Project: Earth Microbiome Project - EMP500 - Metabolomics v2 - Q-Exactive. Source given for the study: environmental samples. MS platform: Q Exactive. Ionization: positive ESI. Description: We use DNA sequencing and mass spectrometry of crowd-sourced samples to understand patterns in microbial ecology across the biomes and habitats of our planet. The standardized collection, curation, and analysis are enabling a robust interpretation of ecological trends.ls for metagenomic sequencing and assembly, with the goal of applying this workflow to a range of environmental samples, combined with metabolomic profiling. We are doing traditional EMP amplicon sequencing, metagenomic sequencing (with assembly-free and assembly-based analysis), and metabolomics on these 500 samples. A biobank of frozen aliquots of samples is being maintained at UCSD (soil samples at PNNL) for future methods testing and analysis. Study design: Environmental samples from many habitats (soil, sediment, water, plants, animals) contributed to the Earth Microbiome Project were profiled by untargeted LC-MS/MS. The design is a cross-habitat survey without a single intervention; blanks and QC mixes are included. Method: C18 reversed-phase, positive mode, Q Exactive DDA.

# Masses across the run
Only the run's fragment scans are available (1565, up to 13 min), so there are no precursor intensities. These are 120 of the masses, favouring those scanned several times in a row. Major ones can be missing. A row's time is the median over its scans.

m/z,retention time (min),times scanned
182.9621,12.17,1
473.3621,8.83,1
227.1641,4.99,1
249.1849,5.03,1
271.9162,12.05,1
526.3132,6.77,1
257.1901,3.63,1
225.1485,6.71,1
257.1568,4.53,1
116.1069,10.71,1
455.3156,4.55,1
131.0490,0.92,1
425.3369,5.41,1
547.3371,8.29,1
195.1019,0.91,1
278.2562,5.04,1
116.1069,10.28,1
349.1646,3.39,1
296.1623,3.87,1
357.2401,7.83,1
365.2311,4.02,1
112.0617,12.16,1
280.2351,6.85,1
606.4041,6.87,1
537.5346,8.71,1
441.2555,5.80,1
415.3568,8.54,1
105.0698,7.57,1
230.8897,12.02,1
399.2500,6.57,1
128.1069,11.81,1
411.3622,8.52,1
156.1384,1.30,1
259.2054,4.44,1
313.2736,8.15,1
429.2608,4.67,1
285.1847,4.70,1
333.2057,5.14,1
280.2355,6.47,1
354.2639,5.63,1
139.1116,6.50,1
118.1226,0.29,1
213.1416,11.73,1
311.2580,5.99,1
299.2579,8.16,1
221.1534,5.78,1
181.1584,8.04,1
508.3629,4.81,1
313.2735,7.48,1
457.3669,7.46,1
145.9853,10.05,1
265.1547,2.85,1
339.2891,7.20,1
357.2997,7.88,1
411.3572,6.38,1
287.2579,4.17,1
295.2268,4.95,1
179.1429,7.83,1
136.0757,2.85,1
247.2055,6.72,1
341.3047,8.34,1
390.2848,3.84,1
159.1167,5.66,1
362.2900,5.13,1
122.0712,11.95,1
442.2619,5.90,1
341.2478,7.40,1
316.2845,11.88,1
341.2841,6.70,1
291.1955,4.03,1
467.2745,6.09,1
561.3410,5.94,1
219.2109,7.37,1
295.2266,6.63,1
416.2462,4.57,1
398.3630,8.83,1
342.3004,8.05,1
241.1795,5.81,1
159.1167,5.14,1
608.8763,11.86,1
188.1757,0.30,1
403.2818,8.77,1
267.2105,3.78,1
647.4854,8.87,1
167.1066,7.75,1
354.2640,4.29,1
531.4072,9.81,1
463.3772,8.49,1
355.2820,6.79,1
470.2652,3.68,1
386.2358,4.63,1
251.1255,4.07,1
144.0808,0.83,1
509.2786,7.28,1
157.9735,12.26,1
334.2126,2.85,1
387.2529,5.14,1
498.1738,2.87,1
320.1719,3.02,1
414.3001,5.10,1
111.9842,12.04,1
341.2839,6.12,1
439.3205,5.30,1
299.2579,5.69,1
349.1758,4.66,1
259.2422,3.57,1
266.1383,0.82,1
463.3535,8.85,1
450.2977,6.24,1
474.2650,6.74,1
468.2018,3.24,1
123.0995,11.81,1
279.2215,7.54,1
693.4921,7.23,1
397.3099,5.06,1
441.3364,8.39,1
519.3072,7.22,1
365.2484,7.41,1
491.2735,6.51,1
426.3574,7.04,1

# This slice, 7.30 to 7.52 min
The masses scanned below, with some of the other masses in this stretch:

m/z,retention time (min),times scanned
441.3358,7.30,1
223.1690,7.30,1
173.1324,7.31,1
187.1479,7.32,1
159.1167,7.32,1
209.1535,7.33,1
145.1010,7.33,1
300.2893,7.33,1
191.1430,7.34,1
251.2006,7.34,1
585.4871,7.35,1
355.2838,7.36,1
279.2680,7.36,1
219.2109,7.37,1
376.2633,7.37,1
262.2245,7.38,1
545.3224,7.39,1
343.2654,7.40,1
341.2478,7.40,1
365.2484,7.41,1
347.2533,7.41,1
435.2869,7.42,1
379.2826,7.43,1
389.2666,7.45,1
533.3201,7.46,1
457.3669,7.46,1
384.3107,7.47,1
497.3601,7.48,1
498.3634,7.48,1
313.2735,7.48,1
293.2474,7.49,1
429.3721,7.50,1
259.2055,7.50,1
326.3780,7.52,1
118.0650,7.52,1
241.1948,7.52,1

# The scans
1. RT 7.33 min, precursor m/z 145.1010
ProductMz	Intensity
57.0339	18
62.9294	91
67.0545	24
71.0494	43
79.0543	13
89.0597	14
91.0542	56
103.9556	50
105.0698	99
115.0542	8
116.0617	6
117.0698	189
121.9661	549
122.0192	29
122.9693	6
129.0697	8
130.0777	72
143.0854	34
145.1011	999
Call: Ion formula C11H13+; adduct and structure open.

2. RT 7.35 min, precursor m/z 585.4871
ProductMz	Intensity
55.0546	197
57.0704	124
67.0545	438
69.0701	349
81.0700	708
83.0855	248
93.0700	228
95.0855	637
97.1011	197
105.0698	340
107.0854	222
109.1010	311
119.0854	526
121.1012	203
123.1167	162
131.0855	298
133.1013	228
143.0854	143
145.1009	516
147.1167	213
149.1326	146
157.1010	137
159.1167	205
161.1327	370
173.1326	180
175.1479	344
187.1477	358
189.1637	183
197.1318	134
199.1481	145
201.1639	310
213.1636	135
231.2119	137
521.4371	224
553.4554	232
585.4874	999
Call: Ion formula C38H65O4+; adduct and structure open.
Assigned peaks:
- 55.0546 = C4H7+
- 57.0704 = C4H9+
- 67.0545 = C5H7+
- 69.0701 = C5H9+
- 81.0700 = C6H9+
- 83.0855 = C6H11+
- 93.0700 = C7H9+
- 95.0855 = C7H11+
- 97.1011 = C7H13+
- 105.0698 = C8H9+
- 107.0854 = C8H11+
- 109.1010 = C8H13+
- 119.0854 = C9H11+
- 123.1167 = C9H15+
- 131.0855 = C10H11+
- 143.0854 = C11H11+
- 145.1009 = C11H13+
- 149.1326 = C11H17+
- 157.1010 = C12H13+
- 159.1167 = C12H15+
- 161.1327 = C12H17+
- 173.1326 = C13H17+
- 175.1479 = C13H19+
- 187.1477 = C14H19+
- 189.1637 = C14H21+
- 197.1318 = C15H17+
- 199.1481 = C15H19+
- 201.1639 = C15H21+
- 213.1636 = C16H21+
- 585.4874 = C38H65O4+ precursor

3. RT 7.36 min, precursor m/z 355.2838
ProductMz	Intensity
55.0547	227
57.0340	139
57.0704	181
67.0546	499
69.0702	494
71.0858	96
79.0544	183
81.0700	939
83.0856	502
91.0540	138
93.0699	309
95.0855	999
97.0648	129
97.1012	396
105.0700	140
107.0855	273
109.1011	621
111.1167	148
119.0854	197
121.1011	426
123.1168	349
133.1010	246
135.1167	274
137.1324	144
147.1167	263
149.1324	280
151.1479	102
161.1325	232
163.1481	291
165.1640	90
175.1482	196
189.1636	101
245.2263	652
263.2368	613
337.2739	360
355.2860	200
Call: Likely formula C21H38O4 ([M+H]+, ion C21H39O4+).
Assigned peaks:
- 55.0547 = C4H7+
- 57.0340 = C3H5O+
- 57.0704 = C4H9+
- 67.0546 = C5H7+
- 69.0702 = C5H9+
- 71.0858 = C5H11+
- 79.0544 = C6H7+
- 81.0700 = C6H9+
- 83.0856 = C6H11+
- 91.0540 = C7H7+
- 93.0699 = C7H9+
- 95.0855 = C7H11+
- 97.0648 = C6H9O+
- 97.1012 = C7H13+
- 105.0700 = C8H9+
- 107.0855 = C8H11+
- 109.1011 = C8H13+
- 111.1167 = C8H15+
- 119.0854 = C9H11+
- 123.1168 = C9H15+
- 137.1324 = C10H17+
- 149.1324 = C11H17+
- 151.1479 = C11H19+
- 161.1325 = C12H17+
- 163.1481 = C12H19+ (loss of C9H20O4)
- 165.1640 = C12H21+ (loss of C9H18O4)
- 175.1482 = C13H19+
- 189.1636 = C14H21+
- 245.2263 = C18H29+
- 263.2368 = C18H31O+ (loss of C3H8O3)
- 337.2739 = C21H37O3+ (loss of H2O)
- 355.2860 = C21H39O4+ precursor

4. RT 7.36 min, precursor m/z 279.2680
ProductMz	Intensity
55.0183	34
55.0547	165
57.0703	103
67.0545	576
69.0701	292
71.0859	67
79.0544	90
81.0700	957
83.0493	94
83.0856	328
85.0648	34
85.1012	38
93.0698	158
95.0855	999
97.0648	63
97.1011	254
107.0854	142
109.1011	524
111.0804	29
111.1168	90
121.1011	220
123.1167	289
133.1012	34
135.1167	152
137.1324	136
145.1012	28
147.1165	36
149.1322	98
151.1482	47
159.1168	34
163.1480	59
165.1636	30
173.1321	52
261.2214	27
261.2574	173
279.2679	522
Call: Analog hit: FA 20:2;O | [M+H-H2O]+ | delta -27.9949 | -CO. Ion formula C19H35O+.
Assigned peaks:
- 55.0547 = C4H7+
- 57.0703 = C4H9+
- 67.0545 = C5H7+
- 69.0701 = C5H9+
- 71.0859 = C5H11+
- 79.0544 = C6H7+
- 81.0700 = C6H9+ (loss of C13H26O)
- 83.0856 = C6H11+ (loss of C13H24O)
- 85.0648 = C5H9O+ (loss of C14H26)
- 85.1012 = C6H13+ (loss of C13H22O)
- 93.0698 = C7H9+ (loss of C12H26O)
- 95.0855 = C7H11+ (loss of C12H24O)
- 97.0648 = C6H9O+ (loss of C13H26)
- 97.1011 = C7H13+ (loss of C12H22O)
- 107.0854 = C8H11+ (loss of C11H24O)
- 109.1011 = C8H13+ (loss of C11H22O)
- 111.0804 = C7H11O+ (loss of C12H24)
- 123.1167 = C9H15+ (loss of C10H20O)
- 137.1324 = C10H17+ (loss of C9H18O)
- 149.1322 = C11H17+ (loss of C8H18O)
- 151.1482 = C11H19+ (loss of C8H16O)
- 163.1480 = C12H19+ (loss of C7H16O)
- 165.1636 = C12H21+ (loss of C7H14O)
- 261.2574 = C19H33+ (loss of H2O)
- 279.2679 = C19H35O+ precursor

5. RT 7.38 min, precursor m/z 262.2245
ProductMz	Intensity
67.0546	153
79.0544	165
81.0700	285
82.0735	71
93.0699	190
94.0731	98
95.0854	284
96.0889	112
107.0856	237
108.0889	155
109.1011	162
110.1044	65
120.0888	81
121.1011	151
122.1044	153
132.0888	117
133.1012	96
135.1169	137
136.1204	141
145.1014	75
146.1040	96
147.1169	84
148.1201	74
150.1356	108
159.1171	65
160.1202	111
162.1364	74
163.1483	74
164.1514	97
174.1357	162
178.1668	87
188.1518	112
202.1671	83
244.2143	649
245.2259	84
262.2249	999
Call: Losses from the precursor: H2O to 244.2143. By mass alone: 109.1011 C8H13+, 95.0854 C7H11+, 81.0700 C6H9+, 67.0546 C5H7+. No confident formula. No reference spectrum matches.

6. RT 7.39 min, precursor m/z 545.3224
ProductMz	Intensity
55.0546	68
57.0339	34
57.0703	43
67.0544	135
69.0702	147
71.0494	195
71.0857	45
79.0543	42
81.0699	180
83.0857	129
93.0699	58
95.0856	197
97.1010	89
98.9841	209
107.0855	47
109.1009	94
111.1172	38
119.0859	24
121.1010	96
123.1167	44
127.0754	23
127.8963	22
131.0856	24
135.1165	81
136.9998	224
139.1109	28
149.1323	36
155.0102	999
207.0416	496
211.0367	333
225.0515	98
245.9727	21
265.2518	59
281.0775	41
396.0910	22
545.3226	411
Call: By mass alone: 109.1009 C8H13+, 97.1010 C7H13+, 95.0856 C7H11+, 93.0699 C7H9+, 83.0857 C6H11+, 81.0699 C6H9+, 71.0494 C4H7O+, 69.0702 C5H9+, 67.0544 C5H7+, 55.0546 C4H7+. Formula candidates: C28H50O8P+ 0.12. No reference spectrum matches.

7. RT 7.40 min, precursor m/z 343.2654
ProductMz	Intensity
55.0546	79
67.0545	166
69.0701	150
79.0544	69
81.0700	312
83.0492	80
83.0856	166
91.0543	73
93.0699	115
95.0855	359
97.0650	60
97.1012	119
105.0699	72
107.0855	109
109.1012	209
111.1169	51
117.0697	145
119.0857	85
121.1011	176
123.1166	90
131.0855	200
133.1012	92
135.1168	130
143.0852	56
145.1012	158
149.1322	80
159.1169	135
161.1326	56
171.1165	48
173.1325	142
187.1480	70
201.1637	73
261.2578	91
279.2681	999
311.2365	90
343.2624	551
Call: Ion formula probably C23H35O2+.
Assigned peaks:
- 55.0546 = C4H7+
- 67.0545 = C5H7+
- 69.0701 = C5H9+
- 79.0544 = C6H7+
- 81.0700 = C6H9+
- 83.0492 = C5H7O+
- 83.0856 = C6H11+
- 91.0543 = C7H7+
- 93.0699 = C7H9+
- 95.0855 = C7H11+
- 97.0650 = C6H9O+
- 97.1012 = C7H13+
- 105.0699 = C8H9+
- 107.0855 = C8H11+
- 109.1012 = C8H13+
- 111.1169 = C8H15+
- 117.0697 = C9H9+
- 119.0857 = C9H11+
- 123.1166 = C9H15+
- 131.0855 = C10H11+
- 143.0852 = C11H11+
- 145.1012 = C11H13+ (loss of C12H22O2)
- 149.1322 = C11H17+ (loss of C12H18O2)
- 159.1169 = C12H15+ (loss of C11H20O2)
- 161.1326 = C12H17+ (loss of C11H18O2)
- 171.1165 = C13H15+ (loss of C10H20O2)
- 173.1325 = C13H17+ (loss of C10H18O2)
- 187.1480 = C14H19+ (loss of C9H16O2)
- 201.1637 = C15H21+ (loss of C8H14O2)
- 261.2578 = C19H33+ (loss of C4H2O2)
- 311.2365 = C22H31O+ (loss of CH4O)
- 343.2624 = C23H35O2+ precursor

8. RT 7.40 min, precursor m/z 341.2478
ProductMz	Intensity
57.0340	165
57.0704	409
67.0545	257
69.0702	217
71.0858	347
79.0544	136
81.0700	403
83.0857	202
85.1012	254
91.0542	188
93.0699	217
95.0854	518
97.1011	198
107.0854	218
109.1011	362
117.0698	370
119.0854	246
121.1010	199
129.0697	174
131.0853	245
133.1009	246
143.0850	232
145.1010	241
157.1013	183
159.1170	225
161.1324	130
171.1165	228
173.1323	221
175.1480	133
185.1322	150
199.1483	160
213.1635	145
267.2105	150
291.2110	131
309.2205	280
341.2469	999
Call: Ion formula probably C23H33O2+.
Assigned peaks:
- 57.0340 = C3H5O+
- 57.0704 = C4H9+
- 67.0545 = C5H7+
- 69.0702 = C5H9+
- 71.0858 = C5H11+
- 79.0544 = C6H7+
- 81.0700 = C6H9+
- 83.0857 = C6H11+
- 85.1012 = C6H13+
- 91.0542 = C7H7+
- 93.0699 = C7H9+
- 95.0854 = C7H11+
- 97.1011 = C7H13+
- 107.0854 = C8H11+
- 109.1011 = C8H13+
- 117.0698 = C9H9+
- 119.0854 = C9H11+
- 129.0697 = C10H9+
- 131.0853 = C10H11+
- 143.0850 = C11H11+ (loss of C12H22O2)
- 145.1010 = C11H13+ (loss of C12H20O2)
- 157.1013 = C12H13+ (loss of C11H20O2)
- 159.1170 = C12H15+ (loss of C11H18O2)
- 161.1324 = C12H17+ (loss of C11H16O2)
- 171.1165 = C13H15+ (loss of C10H18O2)
- 173.1323 = C13H17+ (loss of C10H16O2)
- 175.1480 = C13H19+ (loss of C10H14O2)
- 185.1322 = C14H17+ (loss of C9H16O2)
- 199.1483 = C15H19+ (loss of C8H14O2)
- 213.1635 = C16H21+ (loss of C7H12O2)
- 267.2105 = C20H27+ (loss of C3H6O2)
- 291.2110 = C22H27+
- 309.2205 = C22H29O+ (loss of CH4O)
- 341.2469 = C23H33O2+ precursor

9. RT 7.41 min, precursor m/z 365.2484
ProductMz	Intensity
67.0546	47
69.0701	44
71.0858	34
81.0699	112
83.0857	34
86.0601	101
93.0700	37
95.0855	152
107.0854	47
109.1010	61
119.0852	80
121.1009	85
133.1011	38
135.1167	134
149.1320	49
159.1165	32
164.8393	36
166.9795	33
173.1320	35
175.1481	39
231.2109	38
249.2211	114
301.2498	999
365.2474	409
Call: By mass alone: 119.0852 C9H11+, 109.1010 C8H13+, 95.0855 C7H11+, 86.0601 C4H8NO+, 81.0699 C6H9+. No confident formula. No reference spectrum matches.

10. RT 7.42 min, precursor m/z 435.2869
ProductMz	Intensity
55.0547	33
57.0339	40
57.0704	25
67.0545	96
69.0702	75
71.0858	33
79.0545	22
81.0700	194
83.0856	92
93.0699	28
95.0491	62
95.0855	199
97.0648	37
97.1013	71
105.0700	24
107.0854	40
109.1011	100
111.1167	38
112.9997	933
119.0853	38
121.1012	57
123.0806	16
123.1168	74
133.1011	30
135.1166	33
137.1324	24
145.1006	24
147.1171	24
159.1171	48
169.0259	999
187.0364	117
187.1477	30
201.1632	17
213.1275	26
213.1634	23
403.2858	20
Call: Likely formula C22H43O6P ([M+H]+, ion C22H44O6P+).
Assigned peaks:
- 67.0545 = C5H7+
- 69.0702 = C5H9+
- 81.0700 = C6H9+
- 83.0856 = C6H11+
- 95.0491 = C6H7O+
- 95.0855 = C7H11+
- 97.1013 = C7H13+
- 107.0854 = C8H11+
- 109.1011 = C8H13+
- 112.9997 = CH6O4P+
- 123.1168 = C9H15+
- 159.1171 = C12H15+
- 169.0259 = C4H10O5P+
- 187.0364 = C4H12O6P+
Chance of each structure for C22H43O6P [M+H]+:
- CCCCCCCCC=CCCCCCCC=COCC(O)COP(=O)(O)OC (in silico) (0.15)
- something else (0.85)

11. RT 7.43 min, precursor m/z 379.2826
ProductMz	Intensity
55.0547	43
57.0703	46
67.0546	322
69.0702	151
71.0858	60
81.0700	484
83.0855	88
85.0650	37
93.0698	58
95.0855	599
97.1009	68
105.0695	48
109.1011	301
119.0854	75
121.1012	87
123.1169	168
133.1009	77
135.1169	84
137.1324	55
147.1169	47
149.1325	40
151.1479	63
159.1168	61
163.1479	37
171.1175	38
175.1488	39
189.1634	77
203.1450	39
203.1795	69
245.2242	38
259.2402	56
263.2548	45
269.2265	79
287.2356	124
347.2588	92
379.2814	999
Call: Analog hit: MG 18:3 | [M+H]+ | delta +26.0157 | +C2H2. That gives C23H38O4 ([M+H]+). Suggests C2H2 more (two carbons and a double bond). Treat the relationship as a lead only.
Assigned peaks:
- 55.0547 = C4H7+
- 57.0703 = C4H9+
- 67.0546 = C5H7+
- 69.0702 = C5H9+
- 81.0700 = C6H9+
- 83.0855 = C6H11+
- 85.0650 = C5H9O+
- 93.0698 = C7H9+
- 95.0855 = C7H11+
- 97.1009 = C7H13+
- 105.0695 = C8H9+
- 109.1011 = C8H13+
- 119.0854 = C9H11+
- 123.1169 = C9H15+
- 137.1324 = C10H17+
- 149.1325 = C11H17+
- 159.1168 = C12H15+
- 163.1479 = C12H19+
- 171.1175 = C13H15+
- 175.1488 = C13H19+
- 189.1634 = C14H21+ (loss of C9H18O4)
- 203.1795 = C15H23+ (loss of C8H16O4)
- 269.2265 = C20H29+
- 379.2814 = C23H39O4+ precursor

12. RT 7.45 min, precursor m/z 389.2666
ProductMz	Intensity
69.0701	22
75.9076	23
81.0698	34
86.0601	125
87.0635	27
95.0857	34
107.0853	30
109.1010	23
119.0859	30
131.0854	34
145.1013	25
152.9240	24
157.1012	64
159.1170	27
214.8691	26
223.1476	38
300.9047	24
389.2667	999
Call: Ion formula C22H38NaO4+; adduct and structure open. Another ion of the same compound would help confirm this.
Assigned peaks:
- 69.0701 = C5H9+
- 81.0698 = C6H9+
- 95.0857 = C7H11+
- 107.0853 = C8H11+
- 109.1010 = C8H13+
- 119.0859 = C9H11+
- 131.0854 = C10H11+
- 145.1013 = C11H13+
- 157.1012 = C12H13+
- 159.1170 = C12H15+
- 389.2667 = C22H38NaO4+ precursor

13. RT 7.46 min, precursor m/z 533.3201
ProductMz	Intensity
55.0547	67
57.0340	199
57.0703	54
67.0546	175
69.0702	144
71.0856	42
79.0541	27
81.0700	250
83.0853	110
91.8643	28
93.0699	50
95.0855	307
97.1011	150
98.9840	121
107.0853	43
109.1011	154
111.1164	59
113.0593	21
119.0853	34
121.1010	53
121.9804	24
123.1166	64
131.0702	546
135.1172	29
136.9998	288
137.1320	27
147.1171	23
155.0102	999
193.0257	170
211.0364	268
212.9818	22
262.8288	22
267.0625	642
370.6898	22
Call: By mass alone: 131.0702 C6H11O3+, 123.1166 C9H15+, 111.1164 C8H15+, 109.1011 C8H13+, 97.1011 C7H13+, 95.0855 C7H11+, 83.0853 C6H11+, 81.0700 C6H9+, 69.0702 C5H9+, 67.0546 C5H7+, 57.0703 C4H9+, 57.0340 C3H5O+, 55.0547 C4H7+. No confident formula. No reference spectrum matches.

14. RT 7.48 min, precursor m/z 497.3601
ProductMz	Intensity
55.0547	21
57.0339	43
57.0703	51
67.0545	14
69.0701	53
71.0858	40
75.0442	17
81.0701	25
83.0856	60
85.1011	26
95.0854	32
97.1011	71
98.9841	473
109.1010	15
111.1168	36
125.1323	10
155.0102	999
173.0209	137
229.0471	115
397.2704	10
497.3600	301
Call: Ion formula C30H50NaO4+; adduct and structure open. Another ion of the same compound would help confirm this.
Assigned peaks:
- 57.0339 = C3H5O+
- 57.0703 = C4H9+
- 69.0701 = C5H9+
- 71.0858 = C5H11+
- 83.0856 = C6H11+
- 97.1011 = C7H13+
- 173.0209 = C8H6NaO3+
- 229.0471 = C11H10NaO4+
- 497.3600 = C30H50NaO4+ precursor

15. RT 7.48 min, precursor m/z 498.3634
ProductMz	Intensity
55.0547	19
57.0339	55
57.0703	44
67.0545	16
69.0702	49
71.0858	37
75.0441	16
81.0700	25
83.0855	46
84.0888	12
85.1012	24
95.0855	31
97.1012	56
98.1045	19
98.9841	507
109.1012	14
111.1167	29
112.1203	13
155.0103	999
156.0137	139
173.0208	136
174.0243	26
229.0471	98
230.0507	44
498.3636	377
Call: By mass alone: 97.1012 C7H13+, 57.0339 C3H5O+. No confident formula. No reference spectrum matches.

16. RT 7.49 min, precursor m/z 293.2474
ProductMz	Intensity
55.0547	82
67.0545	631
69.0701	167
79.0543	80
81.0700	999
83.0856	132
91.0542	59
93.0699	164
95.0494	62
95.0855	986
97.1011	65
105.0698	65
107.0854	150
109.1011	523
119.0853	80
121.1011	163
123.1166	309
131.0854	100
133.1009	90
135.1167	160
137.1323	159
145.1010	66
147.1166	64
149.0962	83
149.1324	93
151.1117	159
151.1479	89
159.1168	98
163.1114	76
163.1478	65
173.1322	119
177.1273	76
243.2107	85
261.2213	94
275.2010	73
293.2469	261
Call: Tentatively the lipid FA 18:3 methyl ester (C19H32O2, [M+H]+).
Assigned peaks:
- 55.0547 = C4H7+
- 67.0545 = C5H7+
- 69.0701 = C5H9+
- 79.0543 = C6H7+
- 81.0700 = C6H9+
- 83.0856 = C6H11+
- 91.0542 = C7H7+
- 93.0699 = C7H9+
- 95.0494 = C6H7O+ (loss of C13H26O)
- 95.0855 = C7H11+ (loss of C12H22O2)
- 97.1011 = C7H13+ (loss of C12H20O2)
- 105.0698 = C8H9+ (loss of C11H24O2)
- 107.0854 = C8H11+ (loss of C11H22O2)
- 109.1011 = C8H13+ (loss of C11H20O2)
- 119.0853 = C9H11+ (loss of C10H22O2)
- 123.1166 = C9H15+ (loss of C10H18O2)
- 131.0854 = C10H11+
- 137.1323 = C10H17+ (loss of C9H16O2)
- 145.1010 = C11H13+
- 149.0962 = C10H13O+ (loss of C9H20O)
- 149.1324 = C11H17+ (loss of C8H16O2)
- 151.1117 = C10H15O+ (loss of C9H18O)
- 151.1479 = C11H19+ (loss of C8H14O2)
- 159.1168 = C12H15+
- 163.1114 = C11H15O+ (loss of C8H18O)
- 163.1478 = C12H19+ (loss of C7H14O2)
- 177.1273 = C12H17O+ (loss of C7H16O)
- 243.2107 = C18H27+
- 261.2213 = C18H29O+ (loss of CH4O)
- 293.2469 = C19H33O2+ precursor

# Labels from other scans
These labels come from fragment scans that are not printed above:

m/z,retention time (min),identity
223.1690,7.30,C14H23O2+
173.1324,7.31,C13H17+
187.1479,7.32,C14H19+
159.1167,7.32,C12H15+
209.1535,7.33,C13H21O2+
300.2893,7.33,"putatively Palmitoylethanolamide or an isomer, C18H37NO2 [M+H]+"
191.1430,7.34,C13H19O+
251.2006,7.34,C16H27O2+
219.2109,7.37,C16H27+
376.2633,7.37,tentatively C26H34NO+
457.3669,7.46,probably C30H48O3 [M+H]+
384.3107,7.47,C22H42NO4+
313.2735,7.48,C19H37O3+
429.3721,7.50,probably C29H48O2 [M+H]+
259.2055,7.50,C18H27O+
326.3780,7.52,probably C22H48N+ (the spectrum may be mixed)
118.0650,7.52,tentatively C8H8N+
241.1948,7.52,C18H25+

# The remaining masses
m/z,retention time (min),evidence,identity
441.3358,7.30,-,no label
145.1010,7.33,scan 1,probably C11H13+
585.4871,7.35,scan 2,C38H65O4+
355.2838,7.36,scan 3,probably C21H38O4 [M+H]+
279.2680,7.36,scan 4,C19H35O+
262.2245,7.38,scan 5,no label
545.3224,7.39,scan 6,no label
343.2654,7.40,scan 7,tentatively C23H35O2+
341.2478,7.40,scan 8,tentatively C23H33O2+
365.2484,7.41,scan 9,no label
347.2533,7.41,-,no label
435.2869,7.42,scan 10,probably C22H43O6P [M+H]+
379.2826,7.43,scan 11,probably C23H38O4 [M+H]+
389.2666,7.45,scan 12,probably C22H38NaO4+
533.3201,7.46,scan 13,no label
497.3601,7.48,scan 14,probably C30H50NaO4+
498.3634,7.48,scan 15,no label
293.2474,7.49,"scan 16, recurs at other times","tentatively FA 18:3 methyl ester, C19H32O2 [M+H]+ (perhaps background, or a peak's tail)"